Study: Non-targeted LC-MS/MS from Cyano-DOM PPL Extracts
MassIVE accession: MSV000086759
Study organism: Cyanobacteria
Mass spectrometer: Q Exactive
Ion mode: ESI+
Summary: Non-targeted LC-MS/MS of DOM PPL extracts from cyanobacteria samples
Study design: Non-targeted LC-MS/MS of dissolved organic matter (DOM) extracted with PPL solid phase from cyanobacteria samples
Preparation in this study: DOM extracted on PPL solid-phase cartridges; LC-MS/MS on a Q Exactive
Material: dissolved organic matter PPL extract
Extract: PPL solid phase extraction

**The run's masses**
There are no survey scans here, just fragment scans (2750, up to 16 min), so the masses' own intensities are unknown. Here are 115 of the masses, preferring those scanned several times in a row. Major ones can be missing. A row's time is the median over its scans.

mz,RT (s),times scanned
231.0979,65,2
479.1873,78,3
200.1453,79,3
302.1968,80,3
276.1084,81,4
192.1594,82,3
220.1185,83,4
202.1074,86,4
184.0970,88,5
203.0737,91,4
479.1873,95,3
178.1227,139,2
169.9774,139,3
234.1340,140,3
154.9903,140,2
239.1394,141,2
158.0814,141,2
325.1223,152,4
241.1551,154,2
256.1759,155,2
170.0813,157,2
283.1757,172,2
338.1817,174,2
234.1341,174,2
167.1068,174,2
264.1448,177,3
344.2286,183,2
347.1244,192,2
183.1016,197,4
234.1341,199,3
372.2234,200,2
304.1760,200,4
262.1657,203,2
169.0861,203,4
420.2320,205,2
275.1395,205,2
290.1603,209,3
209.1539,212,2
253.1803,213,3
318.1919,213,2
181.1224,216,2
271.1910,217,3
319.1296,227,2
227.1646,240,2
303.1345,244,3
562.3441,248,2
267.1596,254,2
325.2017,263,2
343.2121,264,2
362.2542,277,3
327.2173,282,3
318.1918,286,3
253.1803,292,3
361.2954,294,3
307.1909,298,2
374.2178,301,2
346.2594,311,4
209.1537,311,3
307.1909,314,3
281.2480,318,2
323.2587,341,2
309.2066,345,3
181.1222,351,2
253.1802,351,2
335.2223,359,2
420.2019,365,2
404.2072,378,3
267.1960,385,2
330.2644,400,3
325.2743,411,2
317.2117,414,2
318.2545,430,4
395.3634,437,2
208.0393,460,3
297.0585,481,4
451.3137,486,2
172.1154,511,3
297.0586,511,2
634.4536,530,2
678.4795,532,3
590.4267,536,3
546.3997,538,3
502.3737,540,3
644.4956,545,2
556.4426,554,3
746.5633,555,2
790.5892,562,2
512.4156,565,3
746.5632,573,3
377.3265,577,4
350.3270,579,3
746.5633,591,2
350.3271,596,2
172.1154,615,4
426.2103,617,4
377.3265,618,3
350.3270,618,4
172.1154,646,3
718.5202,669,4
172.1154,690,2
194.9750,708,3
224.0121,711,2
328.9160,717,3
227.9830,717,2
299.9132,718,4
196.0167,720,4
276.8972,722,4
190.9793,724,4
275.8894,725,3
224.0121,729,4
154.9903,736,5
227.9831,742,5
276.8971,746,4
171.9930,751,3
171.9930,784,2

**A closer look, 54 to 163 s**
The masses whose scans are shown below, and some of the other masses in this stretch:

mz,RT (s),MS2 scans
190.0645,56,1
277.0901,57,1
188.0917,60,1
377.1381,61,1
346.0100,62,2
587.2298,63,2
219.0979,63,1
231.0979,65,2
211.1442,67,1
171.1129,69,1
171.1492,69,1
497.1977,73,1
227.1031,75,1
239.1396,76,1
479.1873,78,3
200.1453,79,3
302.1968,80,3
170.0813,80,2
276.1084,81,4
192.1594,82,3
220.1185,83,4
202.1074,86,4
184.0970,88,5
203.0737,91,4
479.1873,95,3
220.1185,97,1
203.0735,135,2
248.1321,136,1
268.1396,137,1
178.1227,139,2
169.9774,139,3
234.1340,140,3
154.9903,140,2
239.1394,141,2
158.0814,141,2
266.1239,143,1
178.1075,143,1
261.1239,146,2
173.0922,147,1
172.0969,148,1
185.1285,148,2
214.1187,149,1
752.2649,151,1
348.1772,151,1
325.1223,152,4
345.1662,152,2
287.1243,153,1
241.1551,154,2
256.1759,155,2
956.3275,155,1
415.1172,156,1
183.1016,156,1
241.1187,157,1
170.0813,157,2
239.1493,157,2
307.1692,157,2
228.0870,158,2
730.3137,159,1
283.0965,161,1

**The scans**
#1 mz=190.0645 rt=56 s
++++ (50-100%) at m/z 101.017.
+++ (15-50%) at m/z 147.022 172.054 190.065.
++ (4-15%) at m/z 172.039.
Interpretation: Best ion formula, uncertain: C6H12N3O2S+.
Candidates for C6H11N3O2S [M+H]+, with the chance of each:
  NC1=NC(C(=O)NCCO)CS1 (in silico) 10%
  not listed 90%
Fragment ions:
  m/z 190.065 C6H12N3O2S+ (precursor)
  m/z 172.054 C6H10N3OS+
  m/z 147.022 C4H7N2O2S+
  m/z 101.017 C3H5N2S+

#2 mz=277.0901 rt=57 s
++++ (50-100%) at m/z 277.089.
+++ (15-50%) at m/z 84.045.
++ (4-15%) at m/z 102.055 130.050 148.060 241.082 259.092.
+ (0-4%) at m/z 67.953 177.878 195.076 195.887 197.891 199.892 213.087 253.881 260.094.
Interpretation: The ion is C9H18NaO8+. This ion alone may not settle the call.

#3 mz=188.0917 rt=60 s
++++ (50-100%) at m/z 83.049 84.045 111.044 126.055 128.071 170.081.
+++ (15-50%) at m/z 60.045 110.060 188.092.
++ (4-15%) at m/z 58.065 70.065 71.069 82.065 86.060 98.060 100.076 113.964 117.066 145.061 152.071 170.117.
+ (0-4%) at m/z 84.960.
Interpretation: The ion is C8H14NO4+. Class: Organooxygen compounds.
Fragment ions:
  m/z 188.092 C8H14NO4+ (precursor)
  m/z 170.081 C8H12NO3+
  m/z 152.071 C8H10NO2+
  m/z 128.071 C6H10NO2+
  m/z 126.055 C6H8NO2+
  m/z 111.044 C6H7O2+
  m/z 110.060 C6H8NO+
  m/z 100.076 C5H10NO+
  m/z 98.060 C5H8NO+
  m/z 86.060 C4H8NO+
  m/z 84.045 C4H6NO+
  m/z 83.049 C5H7O+
  m/z 82.065 C5H8N+
  m/z 70.065 C4H8N+
  m/z 60.045 C2H6NO+
  m/z 58.065 C3H8N+

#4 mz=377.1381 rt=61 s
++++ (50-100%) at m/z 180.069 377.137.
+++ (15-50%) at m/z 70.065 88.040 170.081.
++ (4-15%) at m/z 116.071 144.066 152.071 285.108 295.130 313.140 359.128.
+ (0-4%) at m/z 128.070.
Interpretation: Tentative formulas, best first: C15H25N2O7S+ 0.80. The first would be C15H24N2O7S as [M+H]+. If C15H25N2O7S+: fragment formulas: 359.128 C15H23N2O6S+, 313.140 C14H21N2O6+, 295.130 C14H19N2O5+, 285.108 C12H17N2O6+, 180.069 C6H14NO3S+, 170.081 C8H12NO3+, 152.071 C8H10NO2+, 144.066 C6H10NO3+, 116.071 C5H10NO2+, 88.040 C3H6NO2+, 70.065 C4H8N+. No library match.

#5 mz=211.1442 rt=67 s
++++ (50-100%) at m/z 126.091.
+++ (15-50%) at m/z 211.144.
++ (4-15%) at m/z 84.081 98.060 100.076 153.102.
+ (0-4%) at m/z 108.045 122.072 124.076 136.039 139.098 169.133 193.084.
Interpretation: Ion C11H19N2O2+, likely [M+H]+ of C11H18N2O2; structure open.
Candidates for C11H18N2O2 [M+H]+, with the chance of each:
  4-[3-(3-oxobut-1-enylamino)propylamino]but-3-en-2-one, CC(=O)C=CNCCCNC=CC(C)=O 17%
  not listed 83%
Fragment ions:
  m/z 211.144 C11H19N2O2+ (precursor)
  m/z 153.102 C8H13N2O+
  m/z 126.091 C7H12NO+
  m/z 100.076 C5H10NO+
  m/z 98.060 C5H8NO+
  m/z 84.081 C5H10N+

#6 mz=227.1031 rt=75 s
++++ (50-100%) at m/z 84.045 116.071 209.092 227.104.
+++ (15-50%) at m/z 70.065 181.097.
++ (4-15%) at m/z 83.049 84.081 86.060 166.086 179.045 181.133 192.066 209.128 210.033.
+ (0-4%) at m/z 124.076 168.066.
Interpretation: [M+H]+ of C10H14N2O4. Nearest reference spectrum PyroGlu-Pro, O=C1CCC(C(=O)N2CCCC2C(=O)O)N1; the fit is partial, so an isomer is as likely. Class: Organic acids and derivatives > Carboxylic acids and derivatives.
Fragment ions:
  m/z 227.104 C10H15N2O4+ (precursor)
  m/z 209.092 C10H13N2O3+
  m/z 181.097 C9H13N2O2+
  m/z 116.071 C5H10NO2+
  m/z 86.060 C4H8NO+
  m/z 84.081 C5H10N+
  m/z 84.045 C4H6NO+
  m/z 70.065 C4H8N+

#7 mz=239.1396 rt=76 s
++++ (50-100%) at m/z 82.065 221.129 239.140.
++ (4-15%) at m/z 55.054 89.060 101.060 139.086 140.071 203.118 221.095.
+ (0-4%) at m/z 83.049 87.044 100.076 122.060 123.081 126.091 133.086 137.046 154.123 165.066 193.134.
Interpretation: The ion is C12H19N2O3+.
Fragment ions:
  m/z 239.140 C12H19N2O3+ (precursor)
  m/z 221.129 C12H17N2O2+
  m/z 203.118 C12H15N2O+
  m/z 165.066 C8H9N2O2+
  m/z 154.123 C9H16NO+
  m/z 140.071 C7H10NO2+
  m/z 139.086 C7H11N2O+
  m/z 126.091 C7H12NO+
  m/z 122.060 C7H8NO+
  m/z 101.060 C5H9O2+
  m/z 100.076 C5H10NO+
  m/z 82.065 C5H8N+
  m/z 55.054 C4H7+

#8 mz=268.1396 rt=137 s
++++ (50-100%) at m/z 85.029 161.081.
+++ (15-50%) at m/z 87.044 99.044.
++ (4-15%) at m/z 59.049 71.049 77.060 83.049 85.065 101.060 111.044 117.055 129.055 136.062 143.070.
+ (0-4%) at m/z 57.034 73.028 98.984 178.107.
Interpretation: Ion C10H22NO7+, likely [M+NH4]+ of C10H18O7; structure open.
Fragment ions:
  m/z 161.081 C7H13O4+
  m/z 143.070 C7H11O3+
  m/z 129.055 C6H9O3+
  m/z 117.055 C5H9O3+
  m/z 111.044 C6H7O2+
  m/z 101.060 C5H9O2+
  m/z 99.044 C5H7O2+
  m/z 87.044 C4H7O2+
  m/z 85.065 C5H9O+
  m/z 85.029 C4H5O2+
  m/z 83.049 C5H7O+
  m/z 77.060 C3H9O2+
  m/z 71.049 C4H7O+
  m/z 59.049 C3H7O+

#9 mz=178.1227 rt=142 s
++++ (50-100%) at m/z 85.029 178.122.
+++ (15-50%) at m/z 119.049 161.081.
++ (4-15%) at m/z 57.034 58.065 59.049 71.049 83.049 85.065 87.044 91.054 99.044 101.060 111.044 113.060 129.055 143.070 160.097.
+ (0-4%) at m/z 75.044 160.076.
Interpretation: Ion C11H16NO+, likely [M+H]+ of C11H15NO; structure open.

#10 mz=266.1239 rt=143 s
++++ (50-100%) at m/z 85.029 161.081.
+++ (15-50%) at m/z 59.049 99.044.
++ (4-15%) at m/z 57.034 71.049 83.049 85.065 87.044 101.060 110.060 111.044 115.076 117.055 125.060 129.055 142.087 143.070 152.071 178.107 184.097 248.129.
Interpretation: The ion is C10H20NO7+.
Fragment ions:
  m/z 184.097 C9H14NO3+
  m/z 178.107 C7H16NO4+
  m/z 161.081 C7H13O4+
  m/z 152.071 C8H10NO2+
  m/z 143.070 C7H11O3+
  m/z 129.055 C6H9O3+
  m/z 125.060 C7H9O2+
  m/z 117.055 C5H9O3+
  m/z 115.076 C6H11O2+
  m/z 111.044 C6H7O2+
  m/z 101.060 C5H9O2+
  m/z 99.044 C5H7O2+
  m/z 87.044 C4H7O2+
  m/z 85.065 C5H9O+
  m/z 85.029 C4H5O2+
  m/z 83.049 C5H7O+
  m/z 71.049 C4H7O+
  m/z 59.049 C3H7O+
  m/z 57.034 C3H5O+

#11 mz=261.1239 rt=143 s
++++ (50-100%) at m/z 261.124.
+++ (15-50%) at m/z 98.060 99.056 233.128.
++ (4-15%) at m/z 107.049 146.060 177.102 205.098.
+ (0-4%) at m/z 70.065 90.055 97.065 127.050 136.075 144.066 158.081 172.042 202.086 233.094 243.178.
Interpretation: The ion is C14H17N2O3+. Class: Carboxylic acids and derivatives.
Fragment ions:
  m/z 261.124 C14H17N2O3+ (precursor)
  m/z 233.128 C13H17N2O2+
  m/z 205.098 C11H13N2O2+
  m/z 202.086 C12H12NO2+
  m/z 177.102 C10H13N2O+
  m/z 146.060 C9H8NO+
  m/z 144.066 C6H10NO3+
  m/z 127.050 C5H7N2O2+
  m/z 107.049 C7H7O+
  m/z 99.056 C4H7N2O+
  m/z 98.060 C5H8NO+
  m/z 90.055 C3H8NO2+

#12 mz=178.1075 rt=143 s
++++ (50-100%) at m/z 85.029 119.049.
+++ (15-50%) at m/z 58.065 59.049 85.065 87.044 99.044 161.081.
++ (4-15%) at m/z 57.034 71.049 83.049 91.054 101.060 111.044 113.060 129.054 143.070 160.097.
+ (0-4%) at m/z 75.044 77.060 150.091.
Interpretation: The ion is C7H16NO4+.
Fragment ions:
  m/z 161.081 C7H13O4+
  m/z 160.097 C7H14NO3+
  m/z 143.070 C7H11O3+
  m/z 129.054 C6H9O3+
  m/z 113.060 C6H9O2+
  m/z 111.044 C6H7O2+
  m/z 101.060 C5H9O2+
  m/z 99.044 C5H7O2+
  m/z 87.044 C4H7O2+
  m/z 85.065 C5H9O+
  m/z 85.029 C4H5O2+
  m/z 83.049 C5H7O+
  m/z 71.049 C4H7O+
  m/z 59.049 C3H7O+
  m/z 57.034 C3H5O+

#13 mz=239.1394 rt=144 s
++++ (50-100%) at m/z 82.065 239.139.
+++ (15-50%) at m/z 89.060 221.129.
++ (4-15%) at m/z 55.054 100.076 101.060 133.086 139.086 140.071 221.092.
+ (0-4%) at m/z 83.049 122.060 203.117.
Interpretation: The ion is C12H19N2O3+.
Fragment ions:
  m/z 239.139 C12H19N2O3+ (precursor)
  m/z 221.129 C12H17N2O2+
  m/z 140.071 C7H10NO2+
  m/z 139.086 C7H11N2O+
  m/z 101.060 C5H9O2+
  m/z 100.076 C5H10NO+
  m/z 82.065 C5H8N+
  m/z 55.054 C4H7+

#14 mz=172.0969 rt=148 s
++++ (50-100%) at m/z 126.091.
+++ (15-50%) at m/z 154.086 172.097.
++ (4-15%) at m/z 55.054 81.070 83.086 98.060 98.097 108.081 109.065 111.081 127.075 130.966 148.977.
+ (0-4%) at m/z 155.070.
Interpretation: The ion is C8H14NO3+.
Fragment ions:
  m/z 172.097 C8H14NO3+ (precursor)
  m/z 154.086 C8H12NO2+
  m/z 127.075 C7H11O2+
  m/z 126.091 C7H12NO+
  m/z 111.081 C7H11O+
  m/z 109.065 C7H9O+
  m/z 108.081 C7H10N+
  m/z 98.097 C6H12N+
  m/z 98.060 C5H8NO+
  m/z 83.086 C6H11+
  m/z 81.070 C6H9+
  m/z 55.054 C4H7+

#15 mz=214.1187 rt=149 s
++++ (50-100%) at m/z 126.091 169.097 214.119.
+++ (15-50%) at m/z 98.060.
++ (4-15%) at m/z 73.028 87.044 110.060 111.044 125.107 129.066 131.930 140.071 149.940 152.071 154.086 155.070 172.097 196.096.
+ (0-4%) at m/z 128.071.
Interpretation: Ion C9H16N3O3+, likely [M+H]+ of C9H15N3O3; structure open.
Candidates for C9H15N3O3 [M+H]+, with the chance of each:
  N'-[3-(2-oxopyrrolidin-1-yl)propyl]oxamide, NC(=O)C(=O)NCCCN1CCCC1=O 26%
  not listed 74%
Fragment ions:
  m/z 214.119 C9H16N3O3+ (precursor)
  m/z 172.097 C8H14NO3+
  m/z 169.097 C8H13N2O2+
  m/z 155.070 C8H11O3+
  m/z 154.086 C8H12NO2+
  m/z 152.071 C8H10NO2+
  m/z 140.071 C7H10NO2+
  m/z 129.066 C5H9N2O2+
  m/z 126.091 C7H12NO+
  m/z 125.107 C7H13N2+
  m/z 111.044 C6H7O2+
  m/z 110.060 C6H8NO+
  m/z 98.060 C5H8NO+
  m/z 87.044 C4H7O2+
  m/z 73.028 C3H5O2+

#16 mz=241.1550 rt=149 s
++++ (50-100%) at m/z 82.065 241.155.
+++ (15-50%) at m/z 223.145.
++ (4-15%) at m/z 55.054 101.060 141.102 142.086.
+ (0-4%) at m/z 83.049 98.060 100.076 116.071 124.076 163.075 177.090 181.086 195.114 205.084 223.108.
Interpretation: The ion is C12H21N2O3+.
Fragment ions:
  m/z 241.155 C12H21N2O3+ (precursor)
  m/z 223.145 C12H19N2O2+
  m/z 163.075 C10H11O2+
  m/z 142.086 C7H12NO2+
  m/z 141.102 C7H13N2O+
  m/z 124.076 C7H10NO+
  m/z 116.071 C5H10NO2+
  m/z 101.060 C5H9O2+
  m/z 100.076 C5H10NO+
  m/z 83.049 C5H7O+
  m/z 82.065 C5H8N+
  m/z 55.054 C4H7+

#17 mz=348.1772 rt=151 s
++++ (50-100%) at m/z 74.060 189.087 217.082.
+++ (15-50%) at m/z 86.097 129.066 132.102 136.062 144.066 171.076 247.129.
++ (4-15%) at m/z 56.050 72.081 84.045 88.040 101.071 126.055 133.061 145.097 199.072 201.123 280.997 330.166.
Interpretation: Tentatively Thr-Asp-Ile, CCC(C)C(NC(=O)C(CC(=O)O)NC(=O)C(N)C(C)O)C(=O)O or a related isomer (C14H25N3O7, [M+H]+). Class: Polypeptides.
Candidates for C14H25N3O7 [M+H]+, with the chance of each:
  Thr-Asp-Ile, CCC(C)C(NC(=O)C(CC(=O)O)NC(=O)C(N)C(C)O)C(=O)O 29%
  Thr-Asp-Leu, CC(C)CC(NC(=O)C(CC(=O)O)NC(=O)C(N)C(C)O)C(=O)O 10%
  not listed 61%
Fragment ions:
  m/z 330.166 C14H24N3O6+
  m/z 247.129 C10H19N2O5+
  m/z 217.082 C8H13N2O5+
  m/z 201.123 C9H17N2O3+
  m/z 199.072 C8H11N2O4+
  m/z 189.087 C7H13N2O4+
  m/z 171.076 C7H11N2O3+
  m/z 145.097 C6H13N2O2+
  m/z 144.066 C6H10NO3+
  m/z 136.062 C4H10NO4+
  m/z 133.061 C4H9N2O3+
  m/z 132.102 C6H14NO2+
  m/z 129.066 C5H9N2O2+
  m/z 126.055 C6H8NO2+
  m/z 101.071 C4H9N2O+
  m/z 88.040 C3H6NO2+
  m/z 86.097 C5H12N+
  m/z 84.045 C4H6NO+
  m/z 74.060 C3H8NO+
  m/z 72.081 C4H10N+
  m/z 56.050 C3H6N+

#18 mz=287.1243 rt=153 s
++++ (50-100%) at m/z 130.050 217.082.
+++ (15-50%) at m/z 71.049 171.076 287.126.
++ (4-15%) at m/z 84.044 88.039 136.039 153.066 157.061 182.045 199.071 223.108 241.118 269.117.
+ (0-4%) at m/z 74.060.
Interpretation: The ion is C12H19N2O6+. Class: Carboxylic acids and derivatives.
Fragment ions:
  m/z 287.126 C12H19N2O6+ (precursor)
  m/z 241.118 C11H17N2O4+
  m/z 223.108 C11H15N2O3+
  m/z 217.082 C8H13N2O5+
  m/z 199.071 C8H11N2O4+
  m/z 182.045 C8H8NO4+
  m/z 171.076 C7H11N2O3+
  m/z 157.061 C6H9N2O3+
  m/z 153.066 C7H9N2O2+
  m/z 136.039 C7H6NO2+
  m/z 130.050 C5H8NO3+
  m/z 88.039 C3H6NO2+
  m/z 84.044 C4H6NO+
  m/z 71.049 C4H7O+

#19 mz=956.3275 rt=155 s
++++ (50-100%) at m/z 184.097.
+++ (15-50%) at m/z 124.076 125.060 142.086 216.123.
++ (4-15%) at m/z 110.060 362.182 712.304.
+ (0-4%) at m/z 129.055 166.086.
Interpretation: Low-mass fragments fit 142.086 C7H12NO2+, 125.060 C7H9O2+, 124.076 C7H10NO+, 110.060 C6H8NO+. No formula scored well. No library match.

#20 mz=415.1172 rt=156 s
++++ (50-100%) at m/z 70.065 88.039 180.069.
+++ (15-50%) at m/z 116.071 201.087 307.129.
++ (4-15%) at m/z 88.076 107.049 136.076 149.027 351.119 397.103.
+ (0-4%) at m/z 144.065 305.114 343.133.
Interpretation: Tentative formulas, best first: C17H23N2O8S+ 0.81. The first would be C17H22N2O8S as [M+H]+. If C17H23N2O8S+: peaks explained: 351.119 C16H19N2O7+, 307.129 C15H19N2O5+, 201.087 C8H13N2O4+, 180.069 C6H14NO3S+, 149.027 C5H9O3S+, 136.076 C8H10NO+, 116.071 C5H10NO2+, 107.049 C7H7O+, 88.076 C4H10NO+, 88.039 C3H6NO2+, 70.065 C4H8N+. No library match.

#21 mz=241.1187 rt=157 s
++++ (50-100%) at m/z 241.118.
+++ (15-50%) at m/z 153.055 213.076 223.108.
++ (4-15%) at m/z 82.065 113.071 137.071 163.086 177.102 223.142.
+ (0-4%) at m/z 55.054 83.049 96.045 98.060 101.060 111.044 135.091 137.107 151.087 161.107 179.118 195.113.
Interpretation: The ion is C11H17N2O4+.
Fragment ions:
  m/z 241.118 C11H17N2O4+ (precursor)
  m/z 223.108 C11H15N2O3+
  m/z 195.113 C10H15N2O2+
  m/z 179.118 C10H15N2O+
  m/z 177.102 C10H13N2O+
  m/z 163.086 C9H11N2O+
  m/z 161.107 C10H13N2+
  m/z 153.055 C8H9O3+
  m/z 151.087 C8H11N2O+
  m/z 137.107 C8H13N2+
  m/z 137.071 C7H9N2O+
  m/z 135.091 C8H11N2+
  m/z 113.071 C5H9N2O+
  m/z 111.044 C6H7O2+
  m/z 101.060 C5H9O2+
  m/z 98.060 C5H8NO+
  m/z 96.045 C5H6NO+
  m/z 83.049 C5H7O+
  m/z 82.065 C5H8N+
  m/z 55.054 C4H7+

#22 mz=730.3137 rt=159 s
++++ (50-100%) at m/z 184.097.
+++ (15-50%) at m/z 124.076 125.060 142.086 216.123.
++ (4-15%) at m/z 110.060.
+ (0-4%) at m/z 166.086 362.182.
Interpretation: The ion is C30H52NO19+. Class: Organooxygen compounds.
Fragment ions:
  m/z 216.123 C10H18NO4+
  m/z 184.097 C9H14NO3+
  m/z 142.086 C7H12NO2+
  m/z 125.060 C7H9O2+
  m/z 124.076 C7H10NO+
  m/z 110.060 C6H8NO+

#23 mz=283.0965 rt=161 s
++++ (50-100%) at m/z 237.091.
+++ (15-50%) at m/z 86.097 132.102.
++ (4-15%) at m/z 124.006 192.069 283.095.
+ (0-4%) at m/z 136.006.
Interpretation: Ion C9H19N2O6S+, likely [M+H]+ of C9H18N2O6S; structure open. Class: Carboxylic acids and derivatives.
Candidates for C9H18N2O6S [M+H]+, with the chance of each:
  CC(C)CC(NC(=O)C(N)CS(=O)(=O)O)C(=O)O (in silico) 13%
  2-[(2-amino-3-sulfopropanoyl)amino]-3-methylpentanoic acid, CCC(C)C(NC(=O)C(N)CS(=O)(=O)O)C(=O)O 9%
  not listed 78%
Fragment ions:
  m/z 283.095 C9H19N2O6S+ (precursor)
  m/z 237.091 C8H17N2O4S+
  m/z 192.069 C7H14NO3S+
  m/z 132.102 C6H14NO2+
  m/z 124.006 C2H6NO3S+
  m/z 86.097 C5H12N+

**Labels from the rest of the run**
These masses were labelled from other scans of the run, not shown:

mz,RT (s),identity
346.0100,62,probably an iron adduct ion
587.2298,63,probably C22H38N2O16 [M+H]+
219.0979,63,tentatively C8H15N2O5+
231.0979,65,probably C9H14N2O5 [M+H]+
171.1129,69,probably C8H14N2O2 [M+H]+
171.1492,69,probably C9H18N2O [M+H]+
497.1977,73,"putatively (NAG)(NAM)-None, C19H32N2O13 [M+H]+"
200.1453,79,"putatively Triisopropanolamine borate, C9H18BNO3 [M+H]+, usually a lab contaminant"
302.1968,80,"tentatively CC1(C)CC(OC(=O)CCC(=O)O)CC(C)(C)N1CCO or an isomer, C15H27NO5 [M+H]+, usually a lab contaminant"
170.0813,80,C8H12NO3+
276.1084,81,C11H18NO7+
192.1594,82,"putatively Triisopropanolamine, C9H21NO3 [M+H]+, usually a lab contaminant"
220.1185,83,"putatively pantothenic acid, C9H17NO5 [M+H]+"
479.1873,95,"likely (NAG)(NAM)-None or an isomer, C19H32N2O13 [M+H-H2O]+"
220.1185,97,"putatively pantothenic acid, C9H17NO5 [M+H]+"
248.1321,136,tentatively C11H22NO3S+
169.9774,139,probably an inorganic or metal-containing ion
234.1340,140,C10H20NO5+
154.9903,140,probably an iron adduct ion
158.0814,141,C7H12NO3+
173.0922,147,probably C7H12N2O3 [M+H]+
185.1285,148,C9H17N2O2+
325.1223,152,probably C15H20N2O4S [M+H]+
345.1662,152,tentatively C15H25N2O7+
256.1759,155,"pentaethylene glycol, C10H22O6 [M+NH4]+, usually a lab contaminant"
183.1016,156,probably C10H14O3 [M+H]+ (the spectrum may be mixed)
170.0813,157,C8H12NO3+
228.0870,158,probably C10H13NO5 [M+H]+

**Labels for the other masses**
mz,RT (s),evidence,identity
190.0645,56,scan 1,tentatively C6H12N3O2S+
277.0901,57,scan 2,probably C9H18NaO8+
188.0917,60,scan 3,C8H14NO4+
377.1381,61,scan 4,unlabelled
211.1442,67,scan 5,probably C11H18N2O2 [M+H]+
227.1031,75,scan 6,"tentatively PyroGlu-Pro or an isomer, C10H14N2O4 [M+H]+"
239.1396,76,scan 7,C12H19N2O3+
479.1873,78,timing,probably [M+H-H2O]+ of the molecule that gives 497.1977 (putatively (NAG)(NAM)-None)
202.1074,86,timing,probably [M+H-H2O]+ of the molecule that gives 220.1185 (putatively pantothenic acid)
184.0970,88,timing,probably [M+H-2H2O]+ of the molecule that gives 220.1185 (putatively pantothenic acid)
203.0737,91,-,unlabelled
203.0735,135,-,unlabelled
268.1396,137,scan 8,probably C10H18O7 [M+NH4]+
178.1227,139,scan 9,probably C11H15NO [M+H]+
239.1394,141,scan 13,C12H19N2O3+
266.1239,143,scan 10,C10H20NO7+
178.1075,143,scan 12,C7H16NO4+
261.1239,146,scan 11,C14H17N2O3+
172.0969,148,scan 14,C8H14NO3+
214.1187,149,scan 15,probably C9H15N3O3 [M+H]+
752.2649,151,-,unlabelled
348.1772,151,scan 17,"tentatively Thr-Asp-Ile or an isomer, C14H25N3O7 [M+H]+"
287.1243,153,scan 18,C12H19N2O6+
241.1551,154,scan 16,C12H21N2O3+
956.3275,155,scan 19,unlabelled
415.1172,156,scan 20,unlabelled
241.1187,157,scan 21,C11H17N2O4+
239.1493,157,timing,"probably [M+H]+ of the molecule that gives 256.1759 (pentaethylene glycol), usually a lab contaminant"
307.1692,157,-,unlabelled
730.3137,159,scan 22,C30H52NO19+
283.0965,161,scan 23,probably C9H18N2O6S [M+H]+

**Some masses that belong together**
- At 73 s, 2 masses probably come from one molecule, putatively (NAG)(NAM)-None (C19H32N2O13): 497.1977 [M+H]+ and 479.1873 [M+H-H2O]+.
- At 83 s, 3 masses probably come from one molecule, putatively pantothenic acid (C9H17NO5): 220.1185 [M+H]+, 202.1074 [M+H-H2O]+ and 184.0970 [M+H-2H2O]+.
- At 155 s, 2 masses probably come from one molecule, pentaethylene glycol (C10H22O6), usually a lab contaminant: 256.1759 [M+NH4]+ and 239.1493 [M+H]+.